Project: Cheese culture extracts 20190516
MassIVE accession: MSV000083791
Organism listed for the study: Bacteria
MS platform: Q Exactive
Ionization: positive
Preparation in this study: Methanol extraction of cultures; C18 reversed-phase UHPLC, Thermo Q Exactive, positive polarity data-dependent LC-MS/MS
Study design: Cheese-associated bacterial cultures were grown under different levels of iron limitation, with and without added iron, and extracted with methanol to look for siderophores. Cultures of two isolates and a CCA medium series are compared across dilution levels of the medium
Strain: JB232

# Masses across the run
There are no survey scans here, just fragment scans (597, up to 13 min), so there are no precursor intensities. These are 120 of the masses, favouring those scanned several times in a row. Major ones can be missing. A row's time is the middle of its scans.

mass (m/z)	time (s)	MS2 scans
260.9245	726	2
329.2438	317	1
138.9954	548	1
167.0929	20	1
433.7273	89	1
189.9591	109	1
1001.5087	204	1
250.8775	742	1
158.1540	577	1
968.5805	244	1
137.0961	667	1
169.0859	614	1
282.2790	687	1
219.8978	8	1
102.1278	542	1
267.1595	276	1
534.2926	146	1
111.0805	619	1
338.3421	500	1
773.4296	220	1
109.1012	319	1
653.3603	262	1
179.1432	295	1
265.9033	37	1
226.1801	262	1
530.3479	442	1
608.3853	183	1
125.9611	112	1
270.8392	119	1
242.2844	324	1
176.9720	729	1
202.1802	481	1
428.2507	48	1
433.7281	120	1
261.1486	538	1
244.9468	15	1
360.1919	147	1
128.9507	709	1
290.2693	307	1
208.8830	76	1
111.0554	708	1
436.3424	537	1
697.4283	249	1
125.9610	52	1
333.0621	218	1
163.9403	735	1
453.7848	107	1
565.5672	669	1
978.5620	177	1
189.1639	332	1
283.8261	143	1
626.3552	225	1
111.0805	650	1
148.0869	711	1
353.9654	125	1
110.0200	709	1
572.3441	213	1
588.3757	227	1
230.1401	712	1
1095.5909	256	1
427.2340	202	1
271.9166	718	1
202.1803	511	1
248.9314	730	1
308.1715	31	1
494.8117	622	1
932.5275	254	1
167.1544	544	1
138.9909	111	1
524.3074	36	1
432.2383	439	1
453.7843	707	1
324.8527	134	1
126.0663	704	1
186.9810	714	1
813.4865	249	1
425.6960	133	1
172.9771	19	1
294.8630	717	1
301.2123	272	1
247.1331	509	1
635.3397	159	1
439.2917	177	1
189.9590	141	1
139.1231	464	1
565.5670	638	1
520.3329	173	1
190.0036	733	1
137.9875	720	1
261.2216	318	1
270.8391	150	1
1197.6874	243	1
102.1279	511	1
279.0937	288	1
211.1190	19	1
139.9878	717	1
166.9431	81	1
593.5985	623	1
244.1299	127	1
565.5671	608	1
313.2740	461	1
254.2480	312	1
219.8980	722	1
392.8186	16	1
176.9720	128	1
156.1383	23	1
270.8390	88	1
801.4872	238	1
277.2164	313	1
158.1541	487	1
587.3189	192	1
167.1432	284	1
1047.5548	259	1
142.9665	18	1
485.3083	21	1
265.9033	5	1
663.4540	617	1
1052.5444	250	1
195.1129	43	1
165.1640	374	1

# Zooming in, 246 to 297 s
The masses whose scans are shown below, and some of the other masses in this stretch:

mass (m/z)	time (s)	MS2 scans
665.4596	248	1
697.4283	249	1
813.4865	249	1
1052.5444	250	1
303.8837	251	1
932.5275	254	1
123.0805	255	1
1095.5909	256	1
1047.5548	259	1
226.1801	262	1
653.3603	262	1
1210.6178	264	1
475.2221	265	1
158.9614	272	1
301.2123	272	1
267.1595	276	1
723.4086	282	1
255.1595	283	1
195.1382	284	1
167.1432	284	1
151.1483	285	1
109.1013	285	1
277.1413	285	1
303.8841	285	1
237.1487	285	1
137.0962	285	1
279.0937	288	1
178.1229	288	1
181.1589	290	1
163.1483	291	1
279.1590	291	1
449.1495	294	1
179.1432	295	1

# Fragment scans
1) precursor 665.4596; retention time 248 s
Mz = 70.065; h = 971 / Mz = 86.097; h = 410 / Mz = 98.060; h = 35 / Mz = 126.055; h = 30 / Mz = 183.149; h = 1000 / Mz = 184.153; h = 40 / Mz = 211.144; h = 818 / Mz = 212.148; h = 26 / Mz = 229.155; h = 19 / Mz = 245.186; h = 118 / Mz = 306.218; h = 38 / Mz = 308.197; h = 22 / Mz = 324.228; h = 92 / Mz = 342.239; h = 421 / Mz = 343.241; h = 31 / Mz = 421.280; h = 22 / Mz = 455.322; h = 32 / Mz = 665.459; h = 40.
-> C34H61N6O7+; most likely C34H60N6O7 as [M+H]+. No structure assigned. (p = 0.82).
Fragment ions:
m/z 70.065 C4H8N+
m/z 86.097 C5H12N+
m/z 183.149 C10H19N2O+
m/z 211.144 C11H19N2O2+
m/z 245.186 C12H25N2O3+
m/z 324.228 C17H30N3O3+
m/z 342.239 C17H32N3O4+
m/z 665.459 precursor

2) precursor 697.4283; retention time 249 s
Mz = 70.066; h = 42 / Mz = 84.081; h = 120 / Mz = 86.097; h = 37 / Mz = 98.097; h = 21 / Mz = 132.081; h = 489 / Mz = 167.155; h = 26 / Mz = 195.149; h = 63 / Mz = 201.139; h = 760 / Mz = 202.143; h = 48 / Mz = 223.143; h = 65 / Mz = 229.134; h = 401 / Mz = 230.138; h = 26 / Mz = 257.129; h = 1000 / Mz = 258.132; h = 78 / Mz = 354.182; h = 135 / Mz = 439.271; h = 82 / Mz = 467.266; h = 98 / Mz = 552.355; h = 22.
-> Fragments with one fitting formula: 132.081 C9H10N+, 84.081 C5H10N+. No confident formula. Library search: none.

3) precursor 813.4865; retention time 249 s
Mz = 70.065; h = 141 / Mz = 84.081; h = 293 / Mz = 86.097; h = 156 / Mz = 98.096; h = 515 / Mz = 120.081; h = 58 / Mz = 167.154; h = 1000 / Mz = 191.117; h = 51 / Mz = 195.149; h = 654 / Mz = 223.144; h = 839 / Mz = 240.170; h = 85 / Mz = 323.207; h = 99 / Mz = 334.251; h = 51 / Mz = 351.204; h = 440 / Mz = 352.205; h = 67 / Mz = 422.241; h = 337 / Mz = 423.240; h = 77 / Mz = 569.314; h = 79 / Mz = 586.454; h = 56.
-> Fragments with one fitting formula: 167.154 C10H19N2+, 120.081 C8H10N+, 98.096 C6H12N+, 86.097 C5H12N+, 84.081 C5H10N+, 70.065 C4H8N+. Possible markers: 86.097 (leucine or isoleucine immonium), 84.081 (lysine or pipecolate immonium). No confident formula. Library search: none.

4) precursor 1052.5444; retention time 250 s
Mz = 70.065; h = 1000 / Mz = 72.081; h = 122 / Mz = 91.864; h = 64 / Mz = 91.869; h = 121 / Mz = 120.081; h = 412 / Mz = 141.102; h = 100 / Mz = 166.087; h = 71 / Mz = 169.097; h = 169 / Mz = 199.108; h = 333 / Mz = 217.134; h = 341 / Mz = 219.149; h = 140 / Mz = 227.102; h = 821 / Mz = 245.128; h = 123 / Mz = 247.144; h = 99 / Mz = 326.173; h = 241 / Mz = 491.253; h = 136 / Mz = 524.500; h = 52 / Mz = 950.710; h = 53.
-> Tentatively CC(NC(=O)C(NC(=O)C(N)Cc1ccccc1)C(C)C)C(=O)N1CCCC1C(=O)NC(Cc1ccccc1)C(=O)N1CCCC1C(=O)NC(CCC(=O)O)C(=O)NC(C(=O)NC(Cc1ccccc1)C(=O)O)C(C)C or a related isomer (C55H73N9O12, [M+H]+). (p = 0.64).
Fragment ions:
m/z 70.065 C4H8N+
m/z 72.081 C4H10N+
m/z 120.081 C8H10N+
m/z 141.102 C7H13N2O+
m/z 166.087 C9H12NO2+
m/z 169.097 C8H13N2O2+
m/z 199.108 C9H15N2O3+
m/z 217.134 C13H17N2O+
m/z 219.149 C13H19N2O+
m/z 227.102 C10H15N2O4+
m/z 245.128 C14H17N2O2+
m/z 247.144 C14H19N2O2+
m/z 326.173 C16H20N7O+

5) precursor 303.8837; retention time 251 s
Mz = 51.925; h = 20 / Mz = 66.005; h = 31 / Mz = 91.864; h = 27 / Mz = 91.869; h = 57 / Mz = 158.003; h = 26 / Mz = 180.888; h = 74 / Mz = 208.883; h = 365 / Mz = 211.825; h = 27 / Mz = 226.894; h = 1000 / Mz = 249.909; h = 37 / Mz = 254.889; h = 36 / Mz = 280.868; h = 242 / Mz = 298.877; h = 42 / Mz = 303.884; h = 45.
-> Reads as inorganic or metal-containing ion. (p = 0.80)

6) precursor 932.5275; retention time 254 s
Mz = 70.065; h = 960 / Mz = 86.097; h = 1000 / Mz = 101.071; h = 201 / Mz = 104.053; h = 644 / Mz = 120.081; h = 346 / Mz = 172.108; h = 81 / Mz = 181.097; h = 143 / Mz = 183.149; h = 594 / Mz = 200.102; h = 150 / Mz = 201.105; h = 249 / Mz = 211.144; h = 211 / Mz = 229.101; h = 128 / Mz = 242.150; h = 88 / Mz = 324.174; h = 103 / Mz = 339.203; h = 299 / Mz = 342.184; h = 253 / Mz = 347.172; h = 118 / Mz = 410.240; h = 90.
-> C45H74N9O10S+; most likely C45H73N9O10S as [M+H]+. No structure assigned. (p = 0.92).
Fragment ions:
m/z 70.065 C4H8N+
m/z 86.097 C5H12N+
m/z 101.071 C4H9N2O+
m/z 104.053 C4H10NS+
m/z 120.081 C8H10N+
m/z 172.108 C7H14N3O2+
m/z 183.149 C10H19N2O+
m/z 200.102 C8H14N3O3+

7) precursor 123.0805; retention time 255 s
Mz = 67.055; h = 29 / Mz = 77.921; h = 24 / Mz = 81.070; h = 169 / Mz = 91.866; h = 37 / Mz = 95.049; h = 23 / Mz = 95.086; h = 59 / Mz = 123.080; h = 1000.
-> C8H11O+; most likely C8H10O as [M+H]+. No structure assigned. (p = 0.93).
Fragment ions:
m/z 67.055 C5H7+ loss of C3H4O
m/z 81.070 C6H9+ loss of C2H2O
m/z 95.049 C6H7O+ loss of C2H4
m/z 95.086 C7H11+ loss of CO
m/z 123.080 precursor
Ranked candidates for C8H10O [M+H]+:
4-Ethylphenol, CCc1ccc(O)cc1 (9%)
2-Phenylethanol, OCCc1ccccc1 (4%)
2-Ethylphenol, CCc1ccccc1O (3%)
2-Methylbenzyl alcohol, Cc1ccccc1CO (3%)
not listed (81%)

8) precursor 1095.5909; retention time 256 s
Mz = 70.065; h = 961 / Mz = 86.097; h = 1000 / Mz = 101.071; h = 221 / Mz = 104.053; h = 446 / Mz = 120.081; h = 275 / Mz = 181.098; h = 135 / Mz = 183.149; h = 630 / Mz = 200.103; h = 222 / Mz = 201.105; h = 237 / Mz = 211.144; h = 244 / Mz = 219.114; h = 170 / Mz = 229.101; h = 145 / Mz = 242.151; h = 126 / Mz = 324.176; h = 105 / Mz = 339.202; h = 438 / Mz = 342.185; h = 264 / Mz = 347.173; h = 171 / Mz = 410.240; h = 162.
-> Fragments with one fitting formula: 120.081 C8H10N+, 101.071 C4H9N2O+, 86.097 C5H12N+, 70.065 C4H8N+. Possible markers: 120.081 (phenylalanine immonium), 86.097 (leucine or isoleucine immonium), 70.065 (proline immonium). No confident formula. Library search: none.

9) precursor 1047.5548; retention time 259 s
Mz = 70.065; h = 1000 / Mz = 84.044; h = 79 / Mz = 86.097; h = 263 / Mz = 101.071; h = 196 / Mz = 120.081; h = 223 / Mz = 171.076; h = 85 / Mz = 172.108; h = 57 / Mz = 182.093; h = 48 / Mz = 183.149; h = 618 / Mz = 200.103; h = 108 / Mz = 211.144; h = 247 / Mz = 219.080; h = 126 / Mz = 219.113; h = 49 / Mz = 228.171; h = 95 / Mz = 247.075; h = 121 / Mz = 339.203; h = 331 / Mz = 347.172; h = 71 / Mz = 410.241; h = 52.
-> Composition C49H79N10O13S+; not identified further. (p = 0.91).
Fragment ions:
m/z 70.065 C4H8N+
m/z 84.044 C4H6NO+
m/z 86.097 C5H12N+
m/z 101.071 C4H9N2O+
m/z 120.081 C8H10N+
m/z 171.076 C7H11N2O3+
m/z 172.108 C7H14N3O2+
m/z 183.149 C10H19N2O+
m/z 228.171 C11H22N3O2+

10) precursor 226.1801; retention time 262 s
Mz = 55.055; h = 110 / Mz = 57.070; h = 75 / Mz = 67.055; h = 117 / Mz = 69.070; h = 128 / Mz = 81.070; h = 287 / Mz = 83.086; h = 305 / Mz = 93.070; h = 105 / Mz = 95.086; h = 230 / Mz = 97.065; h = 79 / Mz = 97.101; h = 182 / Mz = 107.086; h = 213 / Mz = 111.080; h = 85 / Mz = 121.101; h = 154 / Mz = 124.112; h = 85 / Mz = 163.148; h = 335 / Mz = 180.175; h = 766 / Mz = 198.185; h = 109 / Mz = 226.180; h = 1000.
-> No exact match. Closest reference: FA 13:1;O2 ([M+H-H2O]+ 227.1642), shifted by -0.9840 (+HN -O). That gives C13H24NO2+. Most simply O replaced by NH (such as acid to amide), position undetermined. The formula is firmer than the structure.
Fragment ions:
m/z 55.055 C4H7+
m/z 57.070 C4H9+
m/z 67.055 C5H7+
m/z 69.070 C5H9+
m/z 81.070 C6H9+
m/z 83.086 C6H11+
m/z 93.070 C7H9+
m/z 95.086 C7H11+
m/z 97.065 C6H9O+
m/z 97.101 C7H13+
m/z 107.086 C8H11+
m/z 111.080 C7H11O+
m/z 121.101 C9H13+
m/z 124.112 C8H14N+
m/z 163.148 C12H19+ loss of CH5NO2
m/z 180.175 C12H22N+ loss of CH2O2
m/z 226.180 precursor

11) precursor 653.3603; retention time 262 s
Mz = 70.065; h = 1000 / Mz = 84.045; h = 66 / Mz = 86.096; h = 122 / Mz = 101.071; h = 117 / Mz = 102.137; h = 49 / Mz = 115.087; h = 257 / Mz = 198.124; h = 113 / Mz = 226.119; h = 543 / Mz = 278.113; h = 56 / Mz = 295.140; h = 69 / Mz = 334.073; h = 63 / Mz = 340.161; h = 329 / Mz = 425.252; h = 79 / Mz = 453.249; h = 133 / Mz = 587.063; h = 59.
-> C29H49N8O9+; most likely C29H48N8O9 as [M+H]+. No structure assigned. (p = 0.87).
Fragment ions:
m/z 70.065 C4H8N+
m/z 84.045 C4H6NO+
m/z 86.096 C5H12N+
m/z 101.071 C4H9N2O+
m/z 115.087 C5H11N2O+
m/z 198.124 C9H16N3O2+
m/z 226.119 C10H16N3O3+
m/z 295.140 C13H19N4O4+

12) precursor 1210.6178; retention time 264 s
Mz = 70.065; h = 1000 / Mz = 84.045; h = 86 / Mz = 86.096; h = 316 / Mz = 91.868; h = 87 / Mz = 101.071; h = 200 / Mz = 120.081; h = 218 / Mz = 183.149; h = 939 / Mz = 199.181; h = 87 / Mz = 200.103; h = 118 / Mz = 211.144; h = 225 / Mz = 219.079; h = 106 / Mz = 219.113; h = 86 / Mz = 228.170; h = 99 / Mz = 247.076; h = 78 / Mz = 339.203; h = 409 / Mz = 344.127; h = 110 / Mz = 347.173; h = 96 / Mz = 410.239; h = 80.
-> Fragments with one fitting formula: 120.081 C8H10N+, 101.071 C4H9N2O+, 86.096 C5H12N+, 84.045 C4H6NO+, 70.065 C4H8N+. Possible markers: 120.081 (phenylalanine immonium), 86.096 (leucine or isoleucine immonium), 70.065 (proline immonium). No confident formula. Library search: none.

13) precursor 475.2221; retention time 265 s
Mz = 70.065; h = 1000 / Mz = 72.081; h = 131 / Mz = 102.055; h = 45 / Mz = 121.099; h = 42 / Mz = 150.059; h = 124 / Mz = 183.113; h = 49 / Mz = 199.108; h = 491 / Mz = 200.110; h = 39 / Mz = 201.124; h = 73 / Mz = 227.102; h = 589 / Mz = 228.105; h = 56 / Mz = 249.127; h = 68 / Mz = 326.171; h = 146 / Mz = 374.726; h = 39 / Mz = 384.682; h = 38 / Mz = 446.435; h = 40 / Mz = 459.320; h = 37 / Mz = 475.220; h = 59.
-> C20H35N4O7S+; most likely C20H34N4O7S as [M+H]+. No structure assigned. (p = 0.98).
Fragment ions:
m/z 70.065 C4H8N+
m/z 72.081 C4H10N+
m/z 102.055 C4H8NO2+
m/z 150.059 C5H12NO2S+
m/z 183.113 C9H15N2O2+
m/z 199.108 C9H15N2O3+
m/z 201.124 C9H17N2O3+
m/z 227.102 C10H15N2O4+
m/z 326.171 C15H24N3O5+
m/z 475.220 precursor
Ranked candidates for C20H34N4O7S [M+H]+:
CSCCC(NC(=O)C(NC(=O)C(CCC(=O)O)NC(=O)C1CCCN1)C(C)C)C(=O)O (in silico) (21%)
not listed (79%)

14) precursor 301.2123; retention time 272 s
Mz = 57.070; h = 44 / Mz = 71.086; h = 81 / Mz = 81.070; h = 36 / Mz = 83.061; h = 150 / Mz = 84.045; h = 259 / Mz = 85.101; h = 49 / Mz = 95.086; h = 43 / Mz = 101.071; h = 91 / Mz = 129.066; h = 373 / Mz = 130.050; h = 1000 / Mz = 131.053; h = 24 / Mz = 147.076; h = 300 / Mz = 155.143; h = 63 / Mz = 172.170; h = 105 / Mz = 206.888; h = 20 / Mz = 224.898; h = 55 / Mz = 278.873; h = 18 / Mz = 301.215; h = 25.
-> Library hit: Gln-C10:0; C15H28N2O4; [M+H]+; C(CCC)CCCCCC(=O)NC(CCC(N)=O)C(=O)O.
Fragment ions:
m/z 57.070 C4H9+ from *CCCC
m/z 71.086 C5H11+ from *CCCCC
m/z 81.070 C6H9+
m/z 83.061 C4H7N2+
m/z 84.045 C4H6NO+
m/z 85.101 C6H13+ from *CCCCCC
m/z 95.086 C7H11+
m/z 101.071 C4H9N2O+
m/z 129.066 C5H9N2O2+
m/z 130.050 C5H8NO3+ from *C(CCC(N)=O)C(=O)O
m/z 147.076 C5H11N2O3+ from *NC(CCC(N)=O)C(=O)O
m/z 155.143 C10H19O+ from *C(=O)CCCCCCCCC
m/z 172.170 C10H22NO+ from *NC(=O)CCCCCCCCC
m/z 301.215 precursor

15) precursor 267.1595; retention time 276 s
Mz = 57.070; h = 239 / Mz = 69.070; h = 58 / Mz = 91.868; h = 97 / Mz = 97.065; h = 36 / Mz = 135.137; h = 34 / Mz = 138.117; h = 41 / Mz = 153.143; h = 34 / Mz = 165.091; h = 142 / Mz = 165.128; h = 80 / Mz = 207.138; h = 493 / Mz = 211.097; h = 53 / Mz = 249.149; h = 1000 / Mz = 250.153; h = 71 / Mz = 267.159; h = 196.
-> Composition C15H23O4+; not identified further. (p = 0.99).
Fragment ions:
m/z 57.070 C4H9+
m/z 69.070 C5H9+
m/z 165.091 C10H13O2+
m/z 165.128 C11H17O+
m/z 207.138 C13H19O2+ loss of C2H4O2
m/z 211.097 C11H15O4+ loss of C4H8
m/z 249.149 C15H21O3+ loss of H2O
m/z 267.159 precursor

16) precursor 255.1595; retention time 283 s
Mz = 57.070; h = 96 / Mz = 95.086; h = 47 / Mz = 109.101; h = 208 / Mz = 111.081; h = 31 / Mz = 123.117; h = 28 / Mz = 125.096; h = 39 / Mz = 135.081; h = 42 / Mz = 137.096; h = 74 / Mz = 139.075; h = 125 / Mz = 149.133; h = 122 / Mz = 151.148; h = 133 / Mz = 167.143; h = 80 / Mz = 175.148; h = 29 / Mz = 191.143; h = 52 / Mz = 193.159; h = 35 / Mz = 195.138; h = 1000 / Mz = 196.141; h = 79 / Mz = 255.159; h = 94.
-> C14H23O4+; most likely C14H22O4 as [M+H]+. No structure assigned. (p = 0.91).
Fragment ions:
m/z 57.070 C4H9+
m/z 95.086 C7H11+
m/z 109.101 C8H13+
m/z 135.081 C9H11O+
m/z 137.096 C9H13O+
m/z 139.075 C8H11O2+
m/z 149.133 C11H17+
m/z 151.148 C11H19+
m/z 167.143 C11H19O+ loss of C3H4O3
m/z 191.143 C13H19O+ loss of CH2O2 + H2O
m/z 195.138 C12H19O2+ loss of C2H4O2
m/z 255.159 precursor

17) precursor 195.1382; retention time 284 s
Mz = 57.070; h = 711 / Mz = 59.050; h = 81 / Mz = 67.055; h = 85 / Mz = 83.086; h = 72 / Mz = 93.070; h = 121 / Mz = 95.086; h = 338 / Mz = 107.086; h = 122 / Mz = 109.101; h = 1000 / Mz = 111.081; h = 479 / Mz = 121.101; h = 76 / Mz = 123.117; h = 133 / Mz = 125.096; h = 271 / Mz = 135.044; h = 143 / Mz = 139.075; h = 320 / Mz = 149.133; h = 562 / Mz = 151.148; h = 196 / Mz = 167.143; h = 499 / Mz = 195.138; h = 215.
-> Composition C12H19O2+; not identified further. (p = 1.00).
Fragment ions:
m/z 57.070 C4H9+
m/z 59.050 C3H7O+
m/z 67.055 C5H7+
m/z 83.086 C6H11+
m/z 93.070 C7H9+
m/z 95.086 C7H11+
m/z 107.086 C8H11+ loss of C4H8O2
m/z 109.101 C8H13+ loss of C4H6O2
m/z 111.081 C7H11O+ loss of C5H8O
m/z 121.101 C9H13+ loss of C3H6O2
m/z 123.117 C9H15+ loss of C3H4O2
m/z 125.096 C8H13O+ loss of C4H6O
m/z 139.075 C8H11O2+ loss of C4H8
m/z 149.133 C11H17+ loss of CH2O2
m/z 151.148 C11H19+ loss of CO2
m/z 167.143 C11H19O+ loss of CO
m/z 195.138 precursor

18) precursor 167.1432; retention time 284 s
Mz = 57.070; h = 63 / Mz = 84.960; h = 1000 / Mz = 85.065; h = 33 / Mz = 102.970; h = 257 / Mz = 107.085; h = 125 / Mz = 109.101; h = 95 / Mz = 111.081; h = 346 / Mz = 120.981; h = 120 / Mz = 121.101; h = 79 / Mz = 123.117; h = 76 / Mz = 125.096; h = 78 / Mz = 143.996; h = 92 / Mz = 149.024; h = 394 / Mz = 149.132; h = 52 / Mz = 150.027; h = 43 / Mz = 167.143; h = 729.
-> C11H19O+; most likely C11H18O as [M+H]+. No structure assigned. Some main peaks are unassigned, so the spectrum may be mixed.

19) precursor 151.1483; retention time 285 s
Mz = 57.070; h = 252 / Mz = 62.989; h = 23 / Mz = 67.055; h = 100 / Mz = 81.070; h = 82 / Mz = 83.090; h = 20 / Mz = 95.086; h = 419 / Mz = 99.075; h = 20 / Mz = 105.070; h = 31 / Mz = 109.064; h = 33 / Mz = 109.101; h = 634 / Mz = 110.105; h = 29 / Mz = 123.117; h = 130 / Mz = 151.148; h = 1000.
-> Composition C11H19+; not identified further. (p = 1.00).
Fragment ions:
m/z 57.070 C4H9+ loss of C7H10
m/z 67.055 C5H7+ loss of C6H12
m/z 81.070 C6H9+ loss of C5H10
m/z 95.086 C7H11+ loss of C4H8
m/z 109.101 C8H13+ loss of C3H6
m/z 123.117 C9H15+ loss of C2H4
m/z 151.148 precursor

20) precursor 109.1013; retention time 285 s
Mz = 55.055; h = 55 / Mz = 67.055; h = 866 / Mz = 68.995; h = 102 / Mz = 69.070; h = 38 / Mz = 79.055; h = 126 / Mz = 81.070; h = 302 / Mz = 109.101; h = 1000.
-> Composition C8H13+; not identified further. (p = 1.00).
Fragment ions:
m/z 55.055 C4H7+ loss of C4H6
m/z 67.055 C5H7+ loss of C3H6
m/z 69.070 C5H9+ loss of C3H4
m/z 79.055 C6H7+ loss of C2H6
m/z 81.070 C6H9+ loss of C2H4
m/z 109.101 precursor

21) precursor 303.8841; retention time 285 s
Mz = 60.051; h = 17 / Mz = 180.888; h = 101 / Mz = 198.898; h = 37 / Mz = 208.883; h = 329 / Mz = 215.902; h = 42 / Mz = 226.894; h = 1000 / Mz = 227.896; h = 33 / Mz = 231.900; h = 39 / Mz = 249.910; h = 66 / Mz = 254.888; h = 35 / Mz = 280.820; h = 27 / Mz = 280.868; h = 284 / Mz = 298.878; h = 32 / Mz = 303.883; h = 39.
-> Reads as inorganic or metal-containing ion. (p = 0.80)

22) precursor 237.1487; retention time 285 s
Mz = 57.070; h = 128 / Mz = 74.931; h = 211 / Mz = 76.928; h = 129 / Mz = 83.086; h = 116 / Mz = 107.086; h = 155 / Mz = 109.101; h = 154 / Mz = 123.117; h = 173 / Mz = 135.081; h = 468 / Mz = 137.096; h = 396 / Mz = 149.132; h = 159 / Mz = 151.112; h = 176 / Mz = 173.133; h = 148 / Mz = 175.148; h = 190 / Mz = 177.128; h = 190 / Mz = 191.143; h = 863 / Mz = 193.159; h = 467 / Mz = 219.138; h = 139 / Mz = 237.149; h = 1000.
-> Appears at about the same time as scan 16, and together they fit one molecule, C14H22O4, as [M+H]+ there and [M+H-H2O]+ here. The ion is then C14H21O3+.
Fragment ions:
m/z 57.070 C4H9+
m/z 83.086 C6H11+
m/z 107.086 C8H11+
m/z 109.101 C8H13+
m/z 123.117 C9H15+
m/z 135.081 C9H11O+
m/z 137.096 C9H13O+
m/z 149.132 C11H17+ loss of C3H4O3
m/z 151.112 C10H15O+ loss of C4H6O2
m/z 173.133 C13H17+ loss of CH2O2 + H2O
m/z 175.148 C13H19+ loss of CH2O3
m/z 177.128 C12H17O+ loss of C2H4O2
m/z 191.143 C13H19O+ loss of CH2O2
m/z 193.159 C13H21O+ loss of CO2
m/z 219.138 C14H19O2+ loss of H2O
m/z 237.149 precursor

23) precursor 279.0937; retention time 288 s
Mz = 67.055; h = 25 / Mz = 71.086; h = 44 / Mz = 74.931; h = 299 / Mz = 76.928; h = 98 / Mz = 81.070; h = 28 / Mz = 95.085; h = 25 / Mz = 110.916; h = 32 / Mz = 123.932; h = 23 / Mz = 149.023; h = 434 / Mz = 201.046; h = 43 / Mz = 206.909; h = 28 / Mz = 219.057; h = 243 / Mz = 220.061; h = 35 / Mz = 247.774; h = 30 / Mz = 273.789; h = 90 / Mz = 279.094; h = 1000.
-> Best ion formula, uncertain: C18H16OP+. This scan alone may not settle the call.

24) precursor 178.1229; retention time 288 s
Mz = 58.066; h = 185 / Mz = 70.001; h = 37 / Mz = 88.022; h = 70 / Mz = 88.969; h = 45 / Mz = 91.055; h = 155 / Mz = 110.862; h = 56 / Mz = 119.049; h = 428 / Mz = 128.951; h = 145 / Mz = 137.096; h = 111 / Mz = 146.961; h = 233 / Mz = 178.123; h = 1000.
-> Composition C11H16NO+; not identified further. (p = 1.00).
Fragment ions:
m/z 58.066 C3H8N+
m/z 91.055 C7H7+ loss of C4H9NO
m/z 119.049 C8H7O+ loss of C3H9N
m/z 137.096 C9H13O+ loss of C2H3N
m/z 178.123 precursor

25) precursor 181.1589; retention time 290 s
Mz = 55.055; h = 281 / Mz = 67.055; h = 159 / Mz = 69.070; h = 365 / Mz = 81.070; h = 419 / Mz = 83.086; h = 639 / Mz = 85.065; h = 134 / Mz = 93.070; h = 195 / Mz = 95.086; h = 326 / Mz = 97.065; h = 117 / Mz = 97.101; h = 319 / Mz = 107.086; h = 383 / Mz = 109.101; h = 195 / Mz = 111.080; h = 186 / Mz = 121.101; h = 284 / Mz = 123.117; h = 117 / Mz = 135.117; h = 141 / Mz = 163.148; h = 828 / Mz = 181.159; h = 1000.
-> Composition C12H21O+; not identified further. (p = 1.00).
Fragment ions:
m/z 55.055 C4H7+
m/z 67.055 C5H7+
m/z 69.070 C5H9+
m/z 81.070 C6H9+
m/z 83.086 C6H11+ loss of C6H10O
m/z 85.065 C5H9O+ loss of C7H12
m/z 93.070 C7H9+ loss of C5H12O
m/z 95.086 C7H11+ loss of C5H10O
m/z 97.065 C6H9O+ loss of C6H12
m/z 97.101 C7H13+ loss of C5H8O
m/z 107.086 C8H11+ loss of C4H10O
m/z 109.101 C8H13+ loss of C4H8O
m/z 111.080 C7H11O+ loss of C5H10
m/z 121.101 C9H13+ loss of C3H8O
m/z 123.117 C9H15+ loss of C3H6O
m/z 135.117 C10H15+ loss of C2H6O
m/z 163.148 C12H19+ loss of H2O
m/z 181.159 precursor

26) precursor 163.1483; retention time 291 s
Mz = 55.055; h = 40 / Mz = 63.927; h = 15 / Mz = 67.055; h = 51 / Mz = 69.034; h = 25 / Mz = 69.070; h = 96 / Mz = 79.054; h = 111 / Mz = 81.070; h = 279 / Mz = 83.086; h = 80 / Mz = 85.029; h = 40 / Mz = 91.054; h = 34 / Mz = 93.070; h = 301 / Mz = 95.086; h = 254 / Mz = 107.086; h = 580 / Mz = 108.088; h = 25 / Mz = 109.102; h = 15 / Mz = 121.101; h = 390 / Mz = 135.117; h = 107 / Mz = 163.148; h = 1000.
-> Composition C12H19+; not identified further. (p = 1.00).
Fragment ions:
m/z 55.055 C4H7+
m/z 67.055 C5H7+ loss of C7H12
m/z 69.070 C5H9+ loss of C7H10
m/z 79.054 C6H7+ loss of C6H12
m/z 81.070 C6H9+ loss of C6H10
m/z 83.086 C6H11+ loss of C6H8
m/z 91.054 C7H7+ loss of C5H12
m/z 93.070 C7H9+ loss of C5H10
m/z 95.086 C7H11+ loss of C5H8
m/z 107.086 C8H11+ loss of C4H8
m/z 121.101 C9H13+ loss of C3H6
m/z 135.117 C10H15+ loss of C2H4
m/z 163.148 precursor

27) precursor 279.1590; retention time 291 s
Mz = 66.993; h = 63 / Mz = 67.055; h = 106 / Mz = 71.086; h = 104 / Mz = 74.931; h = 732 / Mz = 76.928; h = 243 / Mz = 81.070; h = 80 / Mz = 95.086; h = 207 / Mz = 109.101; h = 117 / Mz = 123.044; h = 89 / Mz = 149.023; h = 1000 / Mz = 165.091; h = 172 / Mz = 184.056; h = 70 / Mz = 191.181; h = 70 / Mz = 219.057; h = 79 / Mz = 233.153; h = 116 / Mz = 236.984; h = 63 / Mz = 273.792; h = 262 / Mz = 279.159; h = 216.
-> Composition C16H23O4+; not identified further. (p = 0.98).
Fragment ions:
m/z 67.055 C5H7+
m/z 71.086 C5H11+
m/z 81.070 C6H9+
m/z 95.086 C7H11+
m/z 109.101 C8H13+
m/z 123.044 C7H7O2+
m/z 149.023 C8H5O3+
m/z 165.091 C10H13O2+
m/z 233.153 C15H21O2+ loss of CH2O2
m/z 279.159 precursor
Ranked candidates for C16H22O4 [M+H]+:
Octyl hydrogen phthalate, CCCCCCCCOC(=O)c1ccccc1C(=O)O (9%)
MEHP, CCCCC(CC)COC(=O)c1ccccc1C(=O)O (4%)
2-Methyl butyl propyl phthalate, CCCOC(=O)c1ccccc1C(=O)OCC(C)CC (4%)
2-(5-methylheptoxycarbonyl)benzoic acid, CCC(C)CCCCOC(=O)c1ccccc1C(=O)O (3%)
not listed (80%)

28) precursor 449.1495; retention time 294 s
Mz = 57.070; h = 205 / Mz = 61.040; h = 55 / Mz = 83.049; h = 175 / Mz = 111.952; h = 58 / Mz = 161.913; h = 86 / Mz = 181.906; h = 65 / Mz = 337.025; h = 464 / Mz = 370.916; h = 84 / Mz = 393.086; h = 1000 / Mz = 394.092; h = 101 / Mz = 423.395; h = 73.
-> Neutral losses: C4H8 to 393.086. Candidate ion formulas, none certain: C28H21N2O4+ 0.64. If right, neutral C28H20N2O4, [M+H]+. If C28H21N2O4+: assigned product ions: 393.086 C24H13N2O4+, 83.049 C5H7O+, 57.070 C4H9+. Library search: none.

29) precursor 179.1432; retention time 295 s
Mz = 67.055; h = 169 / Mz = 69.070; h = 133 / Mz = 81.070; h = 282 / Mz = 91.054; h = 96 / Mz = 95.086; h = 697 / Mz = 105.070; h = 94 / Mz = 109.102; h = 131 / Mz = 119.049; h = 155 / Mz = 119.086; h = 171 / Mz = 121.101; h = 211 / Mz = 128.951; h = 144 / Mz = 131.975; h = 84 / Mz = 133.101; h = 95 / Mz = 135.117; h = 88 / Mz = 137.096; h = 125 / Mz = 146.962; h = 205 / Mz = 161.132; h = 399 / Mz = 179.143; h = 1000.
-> Composition C12H19O+; not identified further. (p = 1.00).
Fragment ions:
m/z 67.055 C5H7+
m/z 69.070 C5H9+
m/z 81.070 C6H9+ loss of C6H10O
m/z 91.054 C7H7+ loss of C5H12O
m/z 95.086 C7H11+ loss of C5H8O
m/z 105.070 C8H9+ loss of C4H10O
m/z 109.102 C8H13+ loss of C4H6O
m/z 119.086 C9H11+ loss of C3H8O
m/z 121.101 C9H13+ loss of C3H6O
m/z 133.101 C10H13+ loss of C2H6O
m/z 135.117 C10H15+ loss of C2H4O
m/z 137.096 C9H13O+ loss of C3H6
m/z 161.132 C12H17+ loss of H2O
m/z 179.143 precursor

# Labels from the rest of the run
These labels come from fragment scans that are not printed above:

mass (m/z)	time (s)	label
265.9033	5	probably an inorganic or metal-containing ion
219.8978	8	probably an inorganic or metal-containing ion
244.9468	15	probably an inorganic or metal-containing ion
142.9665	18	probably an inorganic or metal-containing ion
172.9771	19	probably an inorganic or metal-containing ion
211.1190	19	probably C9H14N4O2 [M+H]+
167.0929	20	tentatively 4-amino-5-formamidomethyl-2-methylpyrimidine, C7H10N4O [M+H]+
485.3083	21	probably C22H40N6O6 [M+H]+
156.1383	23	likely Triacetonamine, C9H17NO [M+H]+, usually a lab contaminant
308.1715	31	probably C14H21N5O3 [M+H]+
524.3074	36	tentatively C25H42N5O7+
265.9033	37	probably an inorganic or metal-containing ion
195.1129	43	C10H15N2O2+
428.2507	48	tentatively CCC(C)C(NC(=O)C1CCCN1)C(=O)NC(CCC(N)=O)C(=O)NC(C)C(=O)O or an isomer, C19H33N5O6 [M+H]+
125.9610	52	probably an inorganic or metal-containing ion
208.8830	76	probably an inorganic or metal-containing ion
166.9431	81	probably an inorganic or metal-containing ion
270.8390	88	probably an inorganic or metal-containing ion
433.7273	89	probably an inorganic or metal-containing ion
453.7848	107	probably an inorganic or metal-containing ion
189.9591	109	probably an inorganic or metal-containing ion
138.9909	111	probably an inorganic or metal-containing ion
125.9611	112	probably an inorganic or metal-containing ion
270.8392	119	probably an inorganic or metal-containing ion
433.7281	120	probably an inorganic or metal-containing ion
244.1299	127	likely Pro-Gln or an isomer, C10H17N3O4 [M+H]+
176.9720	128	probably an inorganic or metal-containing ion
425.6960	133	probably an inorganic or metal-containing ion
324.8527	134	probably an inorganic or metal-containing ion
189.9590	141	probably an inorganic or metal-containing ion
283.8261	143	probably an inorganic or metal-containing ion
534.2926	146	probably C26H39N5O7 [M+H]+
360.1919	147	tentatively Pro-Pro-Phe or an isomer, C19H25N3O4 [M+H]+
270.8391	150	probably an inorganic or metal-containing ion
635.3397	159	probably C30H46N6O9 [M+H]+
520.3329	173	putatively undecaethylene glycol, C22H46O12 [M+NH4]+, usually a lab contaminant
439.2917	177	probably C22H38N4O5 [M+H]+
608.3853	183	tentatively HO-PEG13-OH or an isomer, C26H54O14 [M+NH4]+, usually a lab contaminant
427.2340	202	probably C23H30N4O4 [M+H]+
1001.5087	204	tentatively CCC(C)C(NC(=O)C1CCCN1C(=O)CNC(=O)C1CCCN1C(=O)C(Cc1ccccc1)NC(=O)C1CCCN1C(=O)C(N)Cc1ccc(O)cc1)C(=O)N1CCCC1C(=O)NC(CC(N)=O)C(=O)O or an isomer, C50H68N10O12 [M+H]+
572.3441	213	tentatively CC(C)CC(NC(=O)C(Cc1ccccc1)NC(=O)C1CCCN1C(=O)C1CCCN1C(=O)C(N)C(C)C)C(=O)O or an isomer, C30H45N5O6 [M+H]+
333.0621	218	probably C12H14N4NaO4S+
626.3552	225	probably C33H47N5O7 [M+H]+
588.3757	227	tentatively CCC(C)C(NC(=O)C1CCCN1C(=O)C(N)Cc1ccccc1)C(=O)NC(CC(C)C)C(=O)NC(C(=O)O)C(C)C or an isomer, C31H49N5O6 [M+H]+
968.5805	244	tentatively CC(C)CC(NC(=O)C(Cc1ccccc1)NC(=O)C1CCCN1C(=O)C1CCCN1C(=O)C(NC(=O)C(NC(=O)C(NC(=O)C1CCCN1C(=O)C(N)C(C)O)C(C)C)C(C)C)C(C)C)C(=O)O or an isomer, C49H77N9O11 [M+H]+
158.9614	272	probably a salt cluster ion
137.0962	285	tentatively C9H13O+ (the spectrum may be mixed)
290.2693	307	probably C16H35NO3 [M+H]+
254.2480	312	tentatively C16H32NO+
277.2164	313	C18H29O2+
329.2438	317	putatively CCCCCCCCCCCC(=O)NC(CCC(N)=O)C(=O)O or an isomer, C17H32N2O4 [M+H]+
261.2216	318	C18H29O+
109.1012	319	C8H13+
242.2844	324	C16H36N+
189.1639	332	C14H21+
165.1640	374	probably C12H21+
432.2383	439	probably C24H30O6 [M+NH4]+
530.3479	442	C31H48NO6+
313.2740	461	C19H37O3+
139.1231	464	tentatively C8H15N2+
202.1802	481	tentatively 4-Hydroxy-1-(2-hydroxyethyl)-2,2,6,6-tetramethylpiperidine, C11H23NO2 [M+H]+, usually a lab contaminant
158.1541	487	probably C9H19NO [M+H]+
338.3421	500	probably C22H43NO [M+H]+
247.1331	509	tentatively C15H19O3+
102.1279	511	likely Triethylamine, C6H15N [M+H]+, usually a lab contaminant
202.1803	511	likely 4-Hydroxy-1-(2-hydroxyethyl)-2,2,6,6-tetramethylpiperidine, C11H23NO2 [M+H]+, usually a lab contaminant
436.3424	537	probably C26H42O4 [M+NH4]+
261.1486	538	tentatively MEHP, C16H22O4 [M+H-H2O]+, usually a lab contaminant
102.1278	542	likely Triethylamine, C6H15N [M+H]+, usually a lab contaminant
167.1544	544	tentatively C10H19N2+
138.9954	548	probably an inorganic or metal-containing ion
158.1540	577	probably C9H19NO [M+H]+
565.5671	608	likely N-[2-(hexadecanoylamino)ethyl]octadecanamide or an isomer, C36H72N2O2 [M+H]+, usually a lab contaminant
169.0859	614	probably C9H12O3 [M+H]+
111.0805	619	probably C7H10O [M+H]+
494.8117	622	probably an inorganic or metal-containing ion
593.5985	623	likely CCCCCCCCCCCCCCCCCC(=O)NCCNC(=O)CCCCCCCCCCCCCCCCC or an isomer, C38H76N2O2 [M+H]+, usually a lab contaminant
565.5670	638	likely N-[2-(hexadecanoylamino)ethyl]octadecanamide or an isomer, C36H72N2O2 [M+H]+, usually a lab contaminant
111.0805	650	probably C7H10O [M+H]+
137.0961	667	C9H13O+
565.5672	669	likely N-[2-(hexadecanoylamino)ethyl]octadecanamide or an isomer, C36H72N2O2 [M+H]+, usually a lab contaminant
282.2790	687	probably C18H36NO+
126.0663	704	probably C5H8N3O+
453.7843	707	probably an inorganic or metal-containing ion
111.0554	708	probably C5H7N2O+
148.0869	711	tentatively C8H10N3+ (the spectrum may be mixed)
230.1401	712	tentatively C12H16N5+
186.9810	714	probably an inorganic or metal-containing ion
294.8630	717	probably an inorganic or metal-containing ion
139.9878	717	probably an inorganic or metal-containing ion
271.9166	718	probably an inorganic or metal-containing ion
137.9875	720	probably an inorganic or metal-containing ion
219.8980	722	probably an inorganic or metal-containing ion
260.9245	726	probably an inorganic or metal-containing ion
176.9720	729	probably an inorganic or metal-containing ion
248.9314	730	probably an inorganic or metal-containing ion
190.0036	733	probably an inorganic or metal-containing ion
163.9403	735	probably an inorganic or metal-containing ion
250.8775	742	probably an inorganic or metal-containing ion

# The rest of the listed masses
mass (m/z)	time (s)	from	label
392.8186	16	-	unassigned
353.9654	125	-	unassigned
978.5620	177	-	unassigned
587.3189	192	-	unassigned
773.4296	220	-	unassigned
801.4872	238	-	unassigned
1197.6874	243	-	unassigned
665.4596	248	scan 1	probably C34H60N6O7 [M+H]+
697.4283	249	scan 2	unassigned
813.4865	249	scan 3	unassigned
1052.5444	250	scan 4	tentatively CC(NC(=O)C(NC(=O)C(N)Cc1ccccc1)C(C)C)C(=O)N1CCCC1C(=O)NC(Cc1ccccc1)C(=O)N1CCCC1C(=O)NC(CCC(=O)O)C(=O)NC(C(=O)NC(Cc1ccccc1)C(=O)O)C(C)C or an isomer, C55H73N9O12 [M+H]+
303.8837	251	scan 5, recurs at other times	probably an inorganic or metal-containing ion (perhaps background, or a peak's tail)
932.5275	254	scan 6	probably C45H73N9O10S [M+H]+
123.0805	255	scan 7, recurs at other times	probably C8H10O [M+H]+ (perhaps background, or a peak's tail)
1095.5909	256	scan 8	unassigned
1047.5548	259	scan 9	C49H79N10O13S+
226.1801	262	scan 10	C13H24NO2+
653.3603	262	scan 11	probably C29H48N8O9 [M+H]+
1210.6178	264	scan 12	unassigned
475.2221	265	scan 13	probably C20H34N4O7S [M+H]+
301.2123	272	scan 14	putatively Gln-C10:0, C15H28N2O4 [M+H]+
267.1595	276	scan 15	C15H23O4+
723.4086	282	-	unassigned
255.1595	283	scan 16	probably C14H22O4 [M+H]+
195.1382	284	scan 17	C12H19O2+
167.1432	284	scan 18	probably C11H18O [M+H]+ (the spectrum may be mixed)
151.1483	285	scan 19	C11H19+
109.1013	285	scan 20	C8H13+
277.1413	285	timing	probably [M+Na]+ of the molecule that gives 255.1595 (C14H22O4)
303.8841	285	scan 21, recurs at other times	probably an inorganic or metal-containing ion (perhaps background, or a peak's tail)
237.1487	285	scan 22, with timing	probably [M+H-H2O]+ of the molecule that gives 255.1595 (C14H22O4)
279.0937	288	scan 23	tentatively C18H16OP+
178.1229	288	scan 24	C11H16NO+
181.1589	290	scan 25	C12H21O+
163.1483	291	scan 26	C12H19+
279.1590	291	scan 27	C16H23O4+
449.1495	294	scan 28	unassigned
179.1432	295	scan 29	C12H19O+
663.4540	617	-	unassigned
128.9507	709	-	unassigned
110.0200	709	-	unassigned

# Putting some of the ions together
- At 283 s, 3 masses probably come from one molecule, C14H22O4: 255.1595 [M+H]+, 277.1413 [M+Na]+ and 237.1487 [M+H-H2O]+.